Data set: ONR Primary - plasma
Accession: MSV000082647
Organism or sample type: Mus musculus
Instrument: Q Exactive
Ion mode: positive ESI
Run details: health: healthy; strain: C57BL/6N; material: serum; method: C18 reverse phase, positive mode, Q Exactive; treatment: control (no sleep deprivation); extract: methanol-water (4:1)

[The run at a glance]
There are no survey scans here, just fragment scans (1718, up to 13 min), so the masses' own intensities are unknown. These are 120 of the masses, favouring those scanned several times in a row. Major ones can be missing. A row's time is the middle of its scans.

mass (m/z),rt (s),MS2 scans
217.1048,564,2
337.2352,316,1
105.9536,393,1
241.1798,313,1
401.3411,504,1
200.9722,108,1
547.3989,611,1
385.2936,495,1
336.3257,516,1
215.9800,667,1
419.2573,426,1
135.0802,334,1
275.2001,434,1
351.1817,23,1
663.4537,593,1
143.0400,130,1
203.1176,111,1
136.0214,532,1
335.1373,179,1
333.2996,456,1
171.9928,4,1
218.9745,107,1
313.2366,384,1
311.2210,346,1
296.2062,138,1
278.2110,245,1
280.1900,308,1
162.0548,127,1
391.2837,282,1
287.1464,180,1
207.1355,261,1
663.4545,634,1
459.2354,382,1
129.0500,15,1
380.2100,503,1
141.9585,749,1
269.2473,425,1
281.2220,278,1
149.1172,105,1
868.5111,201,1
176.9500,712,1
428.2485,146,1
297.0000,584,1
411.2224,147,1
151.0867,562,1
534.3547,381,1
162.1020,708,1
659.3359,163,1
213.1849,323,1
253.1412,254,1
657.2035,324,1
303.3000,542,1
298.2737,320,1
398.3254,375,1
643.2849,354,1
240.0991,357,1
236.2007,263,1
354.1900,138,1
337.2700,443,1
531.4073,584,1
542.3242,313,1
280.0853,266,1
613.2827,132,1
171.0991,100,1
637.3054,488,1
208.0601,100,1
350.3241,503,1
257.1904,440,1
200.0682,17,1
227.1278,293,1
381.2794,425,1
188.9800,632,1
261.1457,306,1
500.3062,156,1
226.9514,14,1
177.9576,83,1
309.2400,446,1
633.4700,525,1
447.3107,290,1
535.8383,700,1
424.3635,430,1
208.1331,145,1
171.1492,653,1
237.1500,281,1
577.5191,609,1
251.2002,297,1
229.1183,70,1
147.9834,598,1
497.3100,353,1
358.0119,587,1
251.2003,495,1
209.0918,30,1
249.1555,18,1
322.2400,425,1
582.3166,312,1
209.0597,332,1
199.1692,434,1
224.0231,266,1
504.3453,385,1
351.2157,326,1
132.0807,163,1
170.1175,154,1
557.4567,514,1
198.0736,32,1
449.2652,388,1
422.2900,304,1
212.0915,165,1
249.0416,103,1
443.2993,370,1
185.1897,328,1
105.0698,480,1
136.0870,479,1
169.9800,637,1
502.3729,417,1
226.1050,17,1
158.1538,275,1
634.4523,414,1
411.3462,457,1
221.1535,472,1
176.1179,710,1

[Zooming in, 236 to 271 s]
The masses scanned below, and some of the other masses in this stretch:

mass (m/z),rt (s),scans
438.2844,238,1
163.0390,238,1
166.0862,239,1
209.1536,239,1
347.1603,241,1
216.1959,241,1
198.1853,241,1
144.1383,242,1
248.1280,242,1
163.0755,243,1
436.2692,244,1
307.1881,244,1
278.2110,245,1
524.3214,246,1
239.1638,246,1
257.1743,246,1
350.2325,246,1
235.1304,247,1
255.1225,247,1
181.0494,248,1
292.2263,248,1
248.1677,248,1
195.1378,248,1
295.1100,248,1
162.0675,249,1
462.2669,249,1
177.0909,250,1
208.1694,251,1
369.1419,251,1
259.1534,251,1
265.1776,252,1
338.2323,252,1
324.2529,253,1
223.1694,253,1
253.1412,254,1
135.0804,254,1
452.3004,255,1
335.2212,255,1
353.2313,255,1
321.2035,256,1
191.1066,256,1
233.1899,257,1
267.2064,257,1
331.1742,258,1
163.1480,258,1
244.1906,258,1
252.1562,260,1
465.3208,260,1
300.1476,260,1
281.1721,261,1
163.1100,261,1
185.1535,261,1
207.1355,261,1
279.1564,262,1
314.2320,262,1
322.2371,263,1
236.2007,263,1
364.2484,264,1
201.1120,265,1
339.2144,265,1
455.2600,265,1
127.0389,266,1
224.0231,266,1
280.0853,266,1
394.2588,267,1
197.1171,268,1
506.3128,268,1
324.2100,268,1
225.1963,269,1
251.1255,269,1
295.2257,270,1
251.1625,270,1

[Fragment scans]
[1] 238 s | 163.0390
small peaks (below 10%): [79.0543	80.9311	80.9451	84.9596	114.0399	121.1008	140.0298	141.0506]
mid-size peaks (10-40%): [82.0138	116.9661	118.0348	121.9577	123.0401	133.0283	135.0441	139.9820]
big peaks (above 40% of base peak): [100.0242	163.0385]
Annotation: Ion formula probably C9H7O3+. Possibly formed in the source. Some main peaks are unassigned, so the spectrum may be mixed.

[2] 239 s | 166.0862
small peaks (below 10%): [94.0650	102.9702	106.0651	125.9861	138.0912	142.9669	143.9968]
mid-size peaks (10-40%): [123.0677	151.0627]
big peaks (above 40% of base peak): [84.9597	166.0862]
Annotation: Ion C9H12NO2+, likely [M+H]+ of C9H11NO2; structure open.

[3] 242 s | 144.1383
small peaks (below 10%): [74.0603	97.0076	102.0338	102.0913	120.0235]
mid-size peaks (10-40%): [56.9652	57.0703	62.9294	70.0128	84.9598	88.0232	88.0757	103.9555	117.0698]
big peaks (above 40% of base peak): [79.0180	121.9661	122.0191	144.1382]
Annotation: Ion C8H18NO+, likely [M+H]+ of C8H17NO; structure open. Some main peaks are unassigned, so the spectrum may be mixed.

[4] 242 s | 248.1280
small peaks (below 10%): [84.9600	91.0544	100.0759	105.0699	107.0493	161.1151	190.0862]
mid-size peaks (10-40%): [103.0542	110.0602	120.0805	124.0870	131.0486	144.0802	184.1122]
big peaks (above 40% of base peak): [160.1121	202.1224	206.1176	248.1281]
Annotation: Ion C14H18NO3+, likely [M+H]+ of C14H17NO3; structure open. Likely class: Carboxylic acids and derivatives.
Candidates for C14H17NO3 [M+H]+, with the chance of each: 2-(4-oxopent-2-en-2-ylamino)-3-phenylpropanoic acid, CC(=O)C=C(C)NC(Cc1ccccc1)C(=O)O 44%; none of these 56%
Assigned peaks: 91.0544 C7H7+ loss of C7H11NO3; 103.0542 C8H7+ loss of C6H11NO3; 107.0493 C7H7O+ loss of C7H11NO2; 110.0602 C6H8NO+ loss of C8H10O2; 120.0805 C8H10N+ loss of C6H8O3; 131.0486 C9H7O+ loss of C5H11NO2; 144.0802 C10H10N+ loss of C4H8O3; 160.1121 C11H14N+ loss of C3H4O3; 184.1122 C13H14N+ loss of CH2O2 + H2O; 202.1224 C13H16NO+ loss of CH2O2; 206.1176 C12H16NO2+ loss of C2H2O; 248.1281 precursor

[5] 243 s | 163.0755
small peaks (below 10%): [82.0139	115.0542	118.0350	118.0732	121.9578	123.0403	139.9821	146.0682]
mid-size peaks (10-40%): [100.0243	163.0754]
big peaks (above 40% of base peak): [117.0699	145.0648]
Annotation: Composition C10H11O2+; not identified further. Possibly formed in the source.
Assigned peaks: 115.0542 C9H7+ loss of CH4O2; 117.0699 C9H9+ loss of CH2O2; 145.0648 C10H9O+ loss of H2O; 163.0754 precursor

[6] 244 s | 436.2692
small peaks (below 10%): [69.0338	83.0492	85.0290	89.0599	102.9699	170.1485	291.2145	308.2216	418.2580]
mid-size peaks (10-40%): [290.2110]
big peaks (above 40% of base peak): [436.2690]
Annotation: Composition C24H38NO6+; not identified further.
Assigned peaks: 69.0338 C4H5O+; 83.0492 C5H7O+; 290.2110 C18H28NO2+ loss of C6H10O4; 308.2216 C18H30NO3+ loss of C6H8O3; 418.2580 C24H36NO5+ loss of H2O; 436.2690 precursor

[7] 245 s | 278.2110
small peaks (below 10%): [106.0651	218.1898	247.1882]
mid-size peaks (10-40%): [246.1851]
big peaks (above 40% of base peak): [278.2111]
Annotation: Ion C17H28NO2+, likely [M+H]+ of C17H27NO2; structure open.
Assigned peaks: 106.0651 C7H8N+ loss of C10H20O2; 218.1898 C15H24N+ loss of C2H4O2; 246.1851 C16H24NO+ loss of CH4O; 278.2111 precursor

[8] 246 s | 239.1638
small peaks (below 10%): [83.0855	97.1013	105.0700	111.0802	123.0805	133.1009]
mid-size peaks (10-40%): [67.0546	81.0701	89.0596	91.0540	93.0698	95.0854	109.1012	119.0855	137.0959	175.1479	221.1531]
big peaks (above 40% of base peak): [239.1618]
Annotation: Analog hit: FA 13:1;O2 | [M+H-H2O]+ | delta +12.0000 | +C. Ion formula C14H23O3+. The link is tentative.
Assigned peaks: 67.0546 C5H7+ loss of C9H16O3; 81.0701 C6H9+ loss of C8H14O3; 83.0855 C6H11+ loss of C8H12O3; 91.0540 C7H7+ loss of C7H16O3; 93.0698 C7H9+ loss of C7H14O3; 95.0854 C7H11+ loss of C7H12O3; 97.1013 C7H13+ loss of C7H10O3; 105.0700 C8H9+ loss of C6H14O3; 109.1012 C8H13+ loss of C6H10O3; 111.0802 C7H11O+ loss of C7H12O2; 119.0855 C9H11+ loss of C5H12O3; 123.0805 C8H11O+ loss of C6H12O2; 133.1009 C10H13+ loss of C4H10O3; 137.0959 C9H13O+ loss of C5H10O2; 175.1479 C13H19+ loss of CH2O2 + H2O; 239.1618 precursor

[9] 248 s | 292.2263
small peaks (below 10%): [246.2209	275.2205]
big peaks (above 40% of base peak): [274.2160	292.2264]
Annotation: Ion C18H30NO2+, likely [M+H]+ of C18H29NO2; structure open.
Assigned peaks: 246.2209 C17H28N+ loss of CH2O2; 274.2160 C18H28NO+ loss of H2O; 292.2264 precursor

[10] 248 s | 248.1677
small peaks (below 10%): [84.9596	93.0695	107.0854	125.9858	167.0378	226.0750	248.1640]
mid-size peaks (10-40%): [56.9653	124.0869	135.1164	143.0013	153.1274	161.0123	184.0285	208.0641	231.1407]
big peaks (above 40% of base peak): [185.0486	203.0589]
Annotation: Composition C12H26NO2S+; not identified further. A better scan would help confirm this. Some main peaks are unassigned, so the spectrum may be mixed.

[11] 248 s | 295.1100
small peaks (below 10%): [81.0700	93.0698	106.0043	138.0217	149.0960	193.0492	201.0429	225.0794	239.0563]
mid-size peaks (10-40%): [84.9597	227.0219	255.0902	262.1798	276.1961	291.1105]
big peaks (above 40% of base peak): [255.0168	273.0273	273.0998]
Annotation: Low-mass fragments fit 149.0960 C10H13O+, 93.0698 C7H9+, 81.0700 C6H9+. No confident formula. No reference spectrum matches.

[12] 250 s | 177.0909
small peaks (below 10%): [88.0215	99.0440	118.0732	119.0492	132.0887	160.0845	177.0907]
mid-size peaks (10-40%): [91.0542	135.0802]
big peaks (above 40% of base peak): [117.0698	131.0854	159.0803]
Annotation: Composition C11H13O2+; not identified further.
Assigned peaks: 91.0542 C7H7+ loss of C4H6O2; 99.0440 C5H7O2+ loss of C6H6; 117.0698 C9H9+ loss of C2H4O2; 119.0492 C8H7O+ loss of C3H6O; 131.0854 C10H11+ loss of CH2O2; 135.0802 C9H11O+ loss of C2H2O; 159.0803 C11H11O+ loss of H2O; 177.0907 precursor

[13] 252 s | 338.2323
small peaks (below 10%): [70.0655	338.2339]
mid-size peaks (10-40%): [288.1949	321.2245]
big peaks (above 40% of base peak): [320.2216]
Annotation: Ion C19H32NO4+, likely [M+H]+ of C19H31NO4; structure open.
Candidates for C19H31NO4 [M+H]+, with the chance of each: CCCCCC(O)C=Cc1ocnc1CCCCCCC(=O)OC 48%; COC1CCC2CC3N(C)CCC4(C(C)C(=O)CCC34O)C2C1O 3%; none of these 49%
Assigned peaks: 70.0655 C4H8N+; 288.1949 C18H26NO2+; 320.2216 C19H30NO3+ loss of H2O; 338.2339 precursor

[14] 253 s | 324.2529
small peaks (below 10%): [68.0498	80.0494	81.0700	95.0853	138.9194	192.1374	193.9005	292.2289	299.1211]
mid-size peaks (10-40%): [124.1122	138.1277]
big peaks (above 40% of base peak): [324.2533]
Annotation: Composition C19H34NO3+; not identified further.
Candidates for C19H33NO3 [M+H]+, with the chance of each: CCCC1OC(=O)C=C(N2CCCC2C(CC)(CC)OC)C1C 9%; CCC(O)C(C)=CCC(C)C=C1CN2CCCC2C(C)(O)C1O 8%; CCC(CC)(OC)C1CCCN1C1=CC(=O)OC(C(C)C)C1C 7%; none of these 76%
Assigned peaks: 68.0498 C4H6N+; 80.0494 C5H6N+; 81.0700 C6H9+; 95.0853 C7H11+; 124.1122 C8H14N+; 138.1277 C9H16N+ loss of C10H18O3; 192.1374 C12H18NO+ loss of C7H16O2; 324.2533 precursor

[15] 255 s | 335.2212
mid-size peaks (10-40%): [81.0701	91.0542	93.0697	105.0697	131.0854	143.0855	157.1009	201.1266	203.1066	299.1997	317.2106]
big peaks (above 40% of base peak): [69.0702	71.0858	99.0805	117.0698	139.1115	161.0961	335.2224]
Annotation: Composition C20H31O4+; not identified further.
Assigned peaks: 69.0702 C5H9+; 71.0858 C5H11+; 81.0701 C6H9+; 91.0542 C7H7+; 93.0697 C7H9+; 99.0805 C6H11O+; 105.0697 C8H9+; 117.0698 C9H9+; 131.0854 C10H11+; 139.1115 C9H15O+ loss of C11H16O3; 143.0855 C11H11+ loss of C9H20O4; 157.1009 C12H13+ loss of C8H18O4; 161.0961 C11H13O+ loss of C9H18O3; 201.1266 C14H17O+ loss of C6H14O3; 203.1066 C13H15O2+ loss of C7H16O2; 299.1997 C20H27O2+ loss of 2 H2O; 317.2106 C20H29O3+ loss of H2O; 335.2224 precursor

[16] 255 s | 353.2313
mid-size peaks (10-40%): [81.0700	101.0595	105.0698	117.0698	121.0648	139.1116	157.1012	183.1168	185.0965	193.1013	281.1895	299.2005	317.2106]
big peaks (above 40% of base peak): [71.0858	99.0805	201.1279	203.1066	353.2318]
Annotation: Ion C20H33O5+, likely [M+H]+ of C20H32O5; structure open.
Assigned peaks: 71.0858 C5H11+; 81.0700 C6H9+; 99.0805 C6H11O+; 101.0595 C5H9O2+; 105.0698 C8H9+; 117.0698 C9H9+; 121.0648 C8H9O+; 139.1116 C9H15O+; 157.1012 C12H13+; 183.1168 C14H15+; 185.0965 C13H13O+; 193.1013 C15H13+; 281.1895 C20H25O+; 299.2005 C20H27O2+ loss of 3 H2O; 317.2106 C20H29O3+ loss of 2 H2O; 353.2318 precursor

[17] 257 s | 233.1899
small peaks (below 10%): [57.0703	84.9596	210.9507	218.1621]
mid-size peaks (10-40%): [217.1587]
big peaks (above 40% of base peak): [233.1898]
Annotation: Composition C16H25O+; not identified further. Possibly formed in the source.
Assigned peaks: 57.0703 C4H9+ loss of C12H16O; 217.1587 C15H21O+ loss of CH4; 233.1898 precursor

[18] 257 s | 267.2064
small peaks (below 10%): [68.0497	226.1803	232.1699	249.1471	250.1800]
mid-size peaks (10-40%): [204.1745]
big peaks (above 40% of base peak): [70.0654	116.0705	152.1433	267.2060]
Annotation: Composition C15H27N2O2+; not identified further. Likely class: Carboxylic acids and derivatives.
Assigned peaks: 68.0497 C4H6N+ loss of C11H21NO2; 70.0654 C4H8N+ loss of C11H19NO2; 116.0705 C5H10NO2+ loss of C10H17N; 152.1433 C10H18N+ loss of C5H9NO2; 204.1745 C14H22N+ loss of CH5NO2; 226.1803 C13H24NO2+ loss of C2H3N; 232.1699 C15H22NO+ loss of H2O + NH3; 250.1800 C15H24NO2+ loss of NH3; 267.2060 precursor

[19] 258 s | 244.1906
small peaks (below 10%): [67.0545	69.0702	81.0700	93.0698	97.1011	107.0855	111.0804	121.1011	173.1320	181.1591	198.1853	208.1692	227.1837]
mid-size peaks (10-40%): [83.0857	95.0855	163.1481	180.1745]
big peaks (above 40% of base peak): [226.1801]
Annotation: Ion C13H26NO3+, likely [M+H]+ of C13H25NO3; structure open. Likely class: Fatty Acyls.
Candidates for C13H25NO3 [M+H]+, with the chance of each: 13-amino-13-oxotridecanoic acid, NC(=O)CCCCCCCCCCCC(=O)O (in silico) 21%; none of these 79%
Assigned peaks: 67.0545 C5H7+ loss of C8H19NO3; 69.0702 C5H9+ loss of C8H17NO3; 81.0700 C6H9+ loss of C7H17NO3; 83.0857 C6H11+ loss of C7H15NO3; 93.0698 C7H9+; 95.0855 C7H11+ loss of C6H15NO3; 97.1011 C7H13+ loss of C6H13NO3; 107.0855 C8H11+; 121.1011 C9H13+; 163.1481 C12H19+; 173.1320 C13H17+; 180.1745 C12H22N+ loss of CH2O2 + H2O; 181.1591 C12H21O+ loss of CH5NO2; 198.1853 C12H24NO+ loss of CH2O2; 208.1692 C13H22NO+ loss of 2 H2O; 226.1801 C13H24NO2+ loss of H2O

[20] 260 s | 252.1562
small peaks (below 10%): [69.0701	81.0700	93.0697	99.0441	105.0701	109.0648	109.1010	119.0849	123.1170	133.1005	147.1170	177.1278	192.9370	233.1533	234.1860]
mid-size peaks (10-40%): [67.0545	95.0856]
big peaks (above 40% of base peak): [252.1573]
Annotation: Ion formula probably C12H23NNaO3+. This ion alone may not settle the call.
Assigned peaks: 67.0545 C5H7+ loss of C7H16NNaO3; 69.0701 C5H9+ loss of C7H14NNaO3; 81.0700 C6H9+ loss of C6H14NNaO3; 93.0697 C7H9+; 95.0856 C7H11+ loss of C5H12NNaO3; 99.0441 C5H7O2+ loss of C7H16NNaO; 105.0701 C8H9+; 109.0648 C7H9O+; 109.1010 C8H13+ loss of C4H10NNaO3; 119.0849 C9H11+; 123.1170 C9H15+ loss of C3H8NNaO3; 133.1005 C10H13+; 147.1170 C11H15+; 177.1278 C12H17O+; 252.1573 precursor

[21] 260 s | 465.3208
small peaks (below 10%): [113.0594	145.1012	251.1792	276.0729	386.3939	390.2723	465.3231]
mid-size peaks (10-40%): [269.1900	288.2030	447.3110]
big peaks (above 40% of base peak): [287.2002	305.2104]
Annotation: Ion C27H45O6+, likely [M+H]+ of C27H44O6; structure open.
Candidates for C27H44O6 [M+H]+, with the chance of each: atroviolacegenin, CC1C2C(CC3C4CC(O)C5CC(O)C(O)CC5(C)C4CCC32C)OC12CCC(CO)CO2 17%; none of these 83%
Assigned peaks: 113.0594 C6H9O2+; 251.1792 C19H23+; 287.2002 C19H27O2+ loss of C8H18O4; 305.2104 C19H29O3+ loss of C8H16O3; 447.3110 C27H43O5+ loss of H2O; 465.3231 precursor

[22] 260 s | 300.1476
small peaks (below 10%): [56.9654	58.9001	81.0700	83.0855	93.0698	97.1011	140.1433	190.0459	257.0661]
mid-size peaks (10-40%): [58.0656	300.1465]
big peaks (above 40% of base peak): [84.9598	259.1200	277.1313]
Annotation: Low-mass fragments fit 140.1433 C9H18N+, 97.1011 C7H13+, 93.0698 C7H9+, 83.0855 C6H11+, 81.0700 C6H9+, 58.0656 C3H8N+. No confident formula. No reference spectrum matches.

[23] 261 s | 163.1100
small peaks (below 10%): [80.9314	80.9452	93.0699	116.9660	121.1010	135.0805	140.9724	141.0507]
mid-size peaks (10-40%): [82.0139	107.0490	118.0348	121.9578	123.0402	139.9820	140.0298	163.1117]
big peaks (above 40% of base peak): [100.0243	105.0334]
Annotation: Low-mass fragments fit 135.0805 C9H11O+, 107.0490 C7H7O+. No confident formula. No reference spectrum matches.

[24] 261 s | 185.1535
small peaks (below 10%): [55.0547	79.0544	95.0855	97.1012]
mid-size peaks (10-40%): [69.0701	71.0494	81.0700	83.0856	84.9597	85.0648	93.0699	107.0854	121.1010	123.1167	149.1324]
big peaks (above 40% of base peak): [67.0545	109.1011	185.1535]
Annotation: Composition C11H21O2+; not identified further.
Candidates, with the chance of each: undecane-2,10-dione, CC(=O)CCCCCCCC(C)=O as [M+H]+ 11%; 4,6-dihydroxy-9-methyldecan-2-one, CC(=O)CC(O)CC(O)CCC(C)C as [M+H-H2O]+ 4%; none of these 85%
Assigned peaks: 55.0547 C4H7+ loss of C7H14O2; 67.0545 C5H7+ loss of C6H14O2; 69.0701 C5H9+ loss of C6H12O2; 71.0494 C4H7O+ loss of C7H14O; 79.0544 C6H7+; 81.0700 C6H9+ loss of C5H12O2; 83.0856 C6H11+ loss of C5H10O2; 85.0648 C5H9O+ loss of C6H12O; 93.0699 C7H9+; 95.0855 C7H11+ loss of C4H10O2; 97.1012 C7H13+ loss of C4H8O2; 107.0854 C8H11+; 109.1011 C8H13+ loss of C3H8O2; 121.1010 C9H13+; 123.1167 C9H15+ loss of C2H6O2; 149.1324 C11H17+ loss of 2 H2O; 185.1535 precursor

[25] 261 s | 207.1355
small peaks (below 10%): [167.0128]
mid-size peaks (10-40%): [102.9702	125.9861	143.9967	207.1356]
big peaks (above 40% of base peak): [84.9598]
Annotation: Composition C11H20NaO2+; not identified further. This ion alone may not settle the call. Some main peaks are unassigned, so the spectrum may be mixed.

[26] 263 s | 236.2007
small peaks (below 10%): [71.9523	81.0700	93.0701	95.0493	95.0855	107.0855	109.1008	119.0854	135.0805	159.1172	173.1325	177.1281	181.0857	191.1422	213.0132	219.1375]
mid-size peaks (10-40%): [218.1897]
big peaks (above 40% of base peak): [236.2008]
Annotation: Composition C15H26NO+; not identified further.
Assigned peaks: 81.0700 C6H9+ loss of C9H17NO; 93.0701 C7H9+ loss of C8H17NO; 95.0493 C6H7O+ loss of C9H19N; 95.0855 C7H11+ loss of C8H15NO; 107.0855 C8H11+ loss of C7H15NO; 109.1008 C8H13+ loss of C7H13NO; 119.0854 C9H11+ loss of C6H15NO; 135.0805 C9H11O+ loss of C6H15N; 159.1172 C12H15+; 173.1325 C13H17+; 177.1281 C12H17O+ loss of C3H9N; 191.1422 C13H19O+ loss of C2H7N; 218.1897 C15H24N+ loss of H2O; 236.2008 precursor

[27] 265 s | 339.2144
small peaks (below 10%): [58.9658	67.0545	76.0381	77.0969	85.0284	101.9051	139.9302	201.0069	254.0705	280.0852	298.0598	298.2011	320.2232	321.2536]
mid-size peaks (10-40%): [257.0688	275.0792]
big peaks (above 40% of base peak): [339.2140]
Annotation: Low-mass fragments fit 85.0284 C4H5O2+, 67.0545 C5H7+. No confident formula. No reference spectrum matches.

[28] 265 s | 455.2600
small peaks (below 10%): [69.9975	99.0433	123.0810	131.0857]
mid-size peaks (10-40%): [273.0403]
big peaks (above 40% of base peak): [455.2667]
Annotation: Low-mass fragments fit 131.0857 C10H11+, 123.0810 C8H11O+. No confident formula. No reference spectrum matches.

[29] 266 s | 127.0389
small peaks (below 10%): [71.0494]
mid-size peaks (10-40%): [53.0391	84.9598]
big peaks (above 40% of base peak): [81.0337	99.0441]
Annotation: Composition C6H7O3+; not identified further.
Assigned peaks: 53.0391 C4H5+ loss of C2H2O3; 71.0494 C4H7O+ loss of C2O2; 81.0337 C5H5O+ loss of CH2O2; 99.0441 C5H7O2+ loss of CO

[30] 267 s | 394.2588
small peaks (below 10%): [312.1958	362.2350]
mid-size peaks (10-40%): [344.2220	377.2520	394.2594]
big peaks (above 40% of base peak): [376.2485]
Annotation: Ion C22H36NO5+, likely [M+H]+ of C22H35NO5; structure open. Likely class: Prenol lipids.
Assigned peaks: 312.1958 C20H26NO2+; 344.2220 C21H30NO3+; 376.2485 C22H34NO4+ loss of H2O; 394.2594 precursor

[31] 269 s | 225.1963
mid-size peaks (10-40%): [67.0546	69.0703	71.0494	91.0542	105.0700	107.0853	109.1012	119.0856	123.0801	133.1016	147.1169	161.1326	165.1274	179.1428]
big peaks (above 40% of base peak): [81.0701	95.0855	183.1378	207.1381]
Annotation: Ion formula probably C13H25N2O+. A better scan would help confirm this.
Assigned peaks: 67.0546 C5H7+ loss of C8H18N2O; 69.0703 C5H9+ loss of C8H16N2O; 71.0494 C4H7O+ loss of C9H18N2; 81.0701 C6H9+ loss of C7H16N2O; 91.0542 C7H7+; 95.0855 C7H11+ loss of C6H14N2O; 105.0700 C8H9+; 107.0853 C8H11+ loss of C5H14N2O; 109.1012 C8H13+ loss of C5H12N2O; 119.0856 C9H11+; 123.0801 C8H11O+ loss of C5H14N2; 133.1016 C10H13+; 147.1169 C11H15+; 161.1326 C12H17+; 165.1274 C11H17O+ loss of C2H8N2; 179.1428 C12H19O+ loss of CH6N2

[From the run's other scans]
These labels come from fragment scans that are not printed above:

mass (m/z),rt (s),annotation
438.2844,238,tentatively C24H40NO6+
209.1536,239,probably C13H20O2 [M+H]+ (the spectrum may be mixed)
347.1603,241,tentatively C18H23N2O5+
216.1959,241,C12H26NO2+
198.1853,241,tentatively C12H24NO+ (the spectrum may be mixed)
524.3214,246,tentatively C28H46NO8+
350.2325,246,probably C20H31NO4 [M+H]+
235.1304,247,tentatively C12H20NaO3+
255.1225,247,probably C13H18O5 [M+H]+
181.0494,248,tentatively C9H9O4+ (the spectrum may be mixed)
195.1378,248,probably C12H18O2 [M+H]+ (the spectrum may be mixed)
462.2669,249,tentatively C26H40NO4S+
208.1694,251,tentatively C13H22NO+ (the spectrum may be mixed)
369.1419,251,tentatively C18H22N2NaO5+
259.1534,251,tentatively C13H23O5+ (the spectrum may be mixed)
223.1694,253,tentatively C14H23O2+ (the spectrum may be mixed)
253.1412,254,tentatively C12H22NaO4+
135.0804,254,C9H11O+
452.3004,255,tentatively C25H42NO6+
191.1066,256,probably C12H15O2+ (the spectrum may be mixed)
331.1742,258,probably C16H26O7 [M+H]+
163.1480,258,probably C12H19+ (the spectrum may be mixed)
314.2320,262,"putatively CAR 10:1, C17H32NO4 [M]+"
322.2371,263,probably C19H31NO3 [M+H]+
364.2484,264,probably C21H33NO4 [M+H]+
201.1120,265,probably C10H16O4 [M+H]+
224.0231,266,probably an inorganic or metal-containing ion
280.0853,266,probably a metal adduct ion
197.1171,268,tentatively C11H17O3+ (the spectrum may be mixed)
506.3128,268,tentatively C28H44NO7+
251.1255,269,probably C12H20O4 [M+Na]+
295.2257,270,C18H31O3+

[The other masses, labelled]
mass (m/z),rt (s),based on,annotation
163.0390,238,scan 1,tentatively C9H7O3+ (the spectrum may be mixed)
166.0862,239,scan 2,probably C9H11NO2 [M+H]+
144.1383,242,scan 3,probably C8H17NO [M+H]+ (the spectrum may be mixed)
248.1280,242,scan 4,probably C14H17NO3 [M+H]+
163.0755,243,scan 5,C10H11O2+
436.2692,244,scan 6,C24H38NO6+
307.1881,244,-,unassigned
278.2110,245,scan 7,probably C17H27NO2 [M+H]+
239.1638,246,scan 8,C14H23O3+
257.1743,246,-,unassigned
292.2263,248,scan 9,probably C18H29NO2 [M+H]+
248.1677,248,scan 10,probably C12H26NO2S+ (the spectrum may be mixed)
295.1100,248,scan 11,unassigned
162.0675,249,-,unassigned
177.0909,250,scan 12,C11H13O2+
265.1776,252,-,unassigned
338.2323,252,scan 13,probably C19H31NO4 [M+H]+
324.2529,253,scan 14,C19H34NO3+
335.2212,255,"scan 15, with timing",probably [M+H-H2O]+ of the molecule that gives 353.2313 (C20H32O5)
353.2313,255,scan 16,probably C20H32O5 [M+H]+
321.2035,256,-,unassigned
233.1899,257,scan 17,C16H25O+
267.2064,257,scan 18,C15H27N2O2+
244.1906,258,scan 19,probably C13H25NO3 [M+H]+
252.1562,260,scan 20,tentatively C12H23NNaO3+
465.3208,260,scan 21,probably C27H44O6 [M+H]+
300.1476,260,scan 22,unassigned
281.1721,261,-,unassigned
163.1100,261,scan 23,unassigned
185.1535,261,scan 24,C11H21O2+
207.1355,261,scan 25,probably C11H20NaO2+ (the spectrum may be mixed)
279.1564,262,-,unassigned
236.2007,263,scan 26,C15H26NO+
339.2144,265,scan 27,unassigned
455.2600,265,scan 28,unassigned
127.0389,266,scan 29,C6H7O3+
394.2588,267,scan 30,probably C22H35NO5 [M+H]+
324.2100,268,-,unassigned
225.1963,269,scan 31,tentatively C13H25N2O+
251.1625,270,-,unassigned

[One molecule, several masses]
- At 255 s, 2 masses probably come from one molecule, C20H32O5: 353.2313 [M+H]+ and 335.2212 [M+H-H2O]+.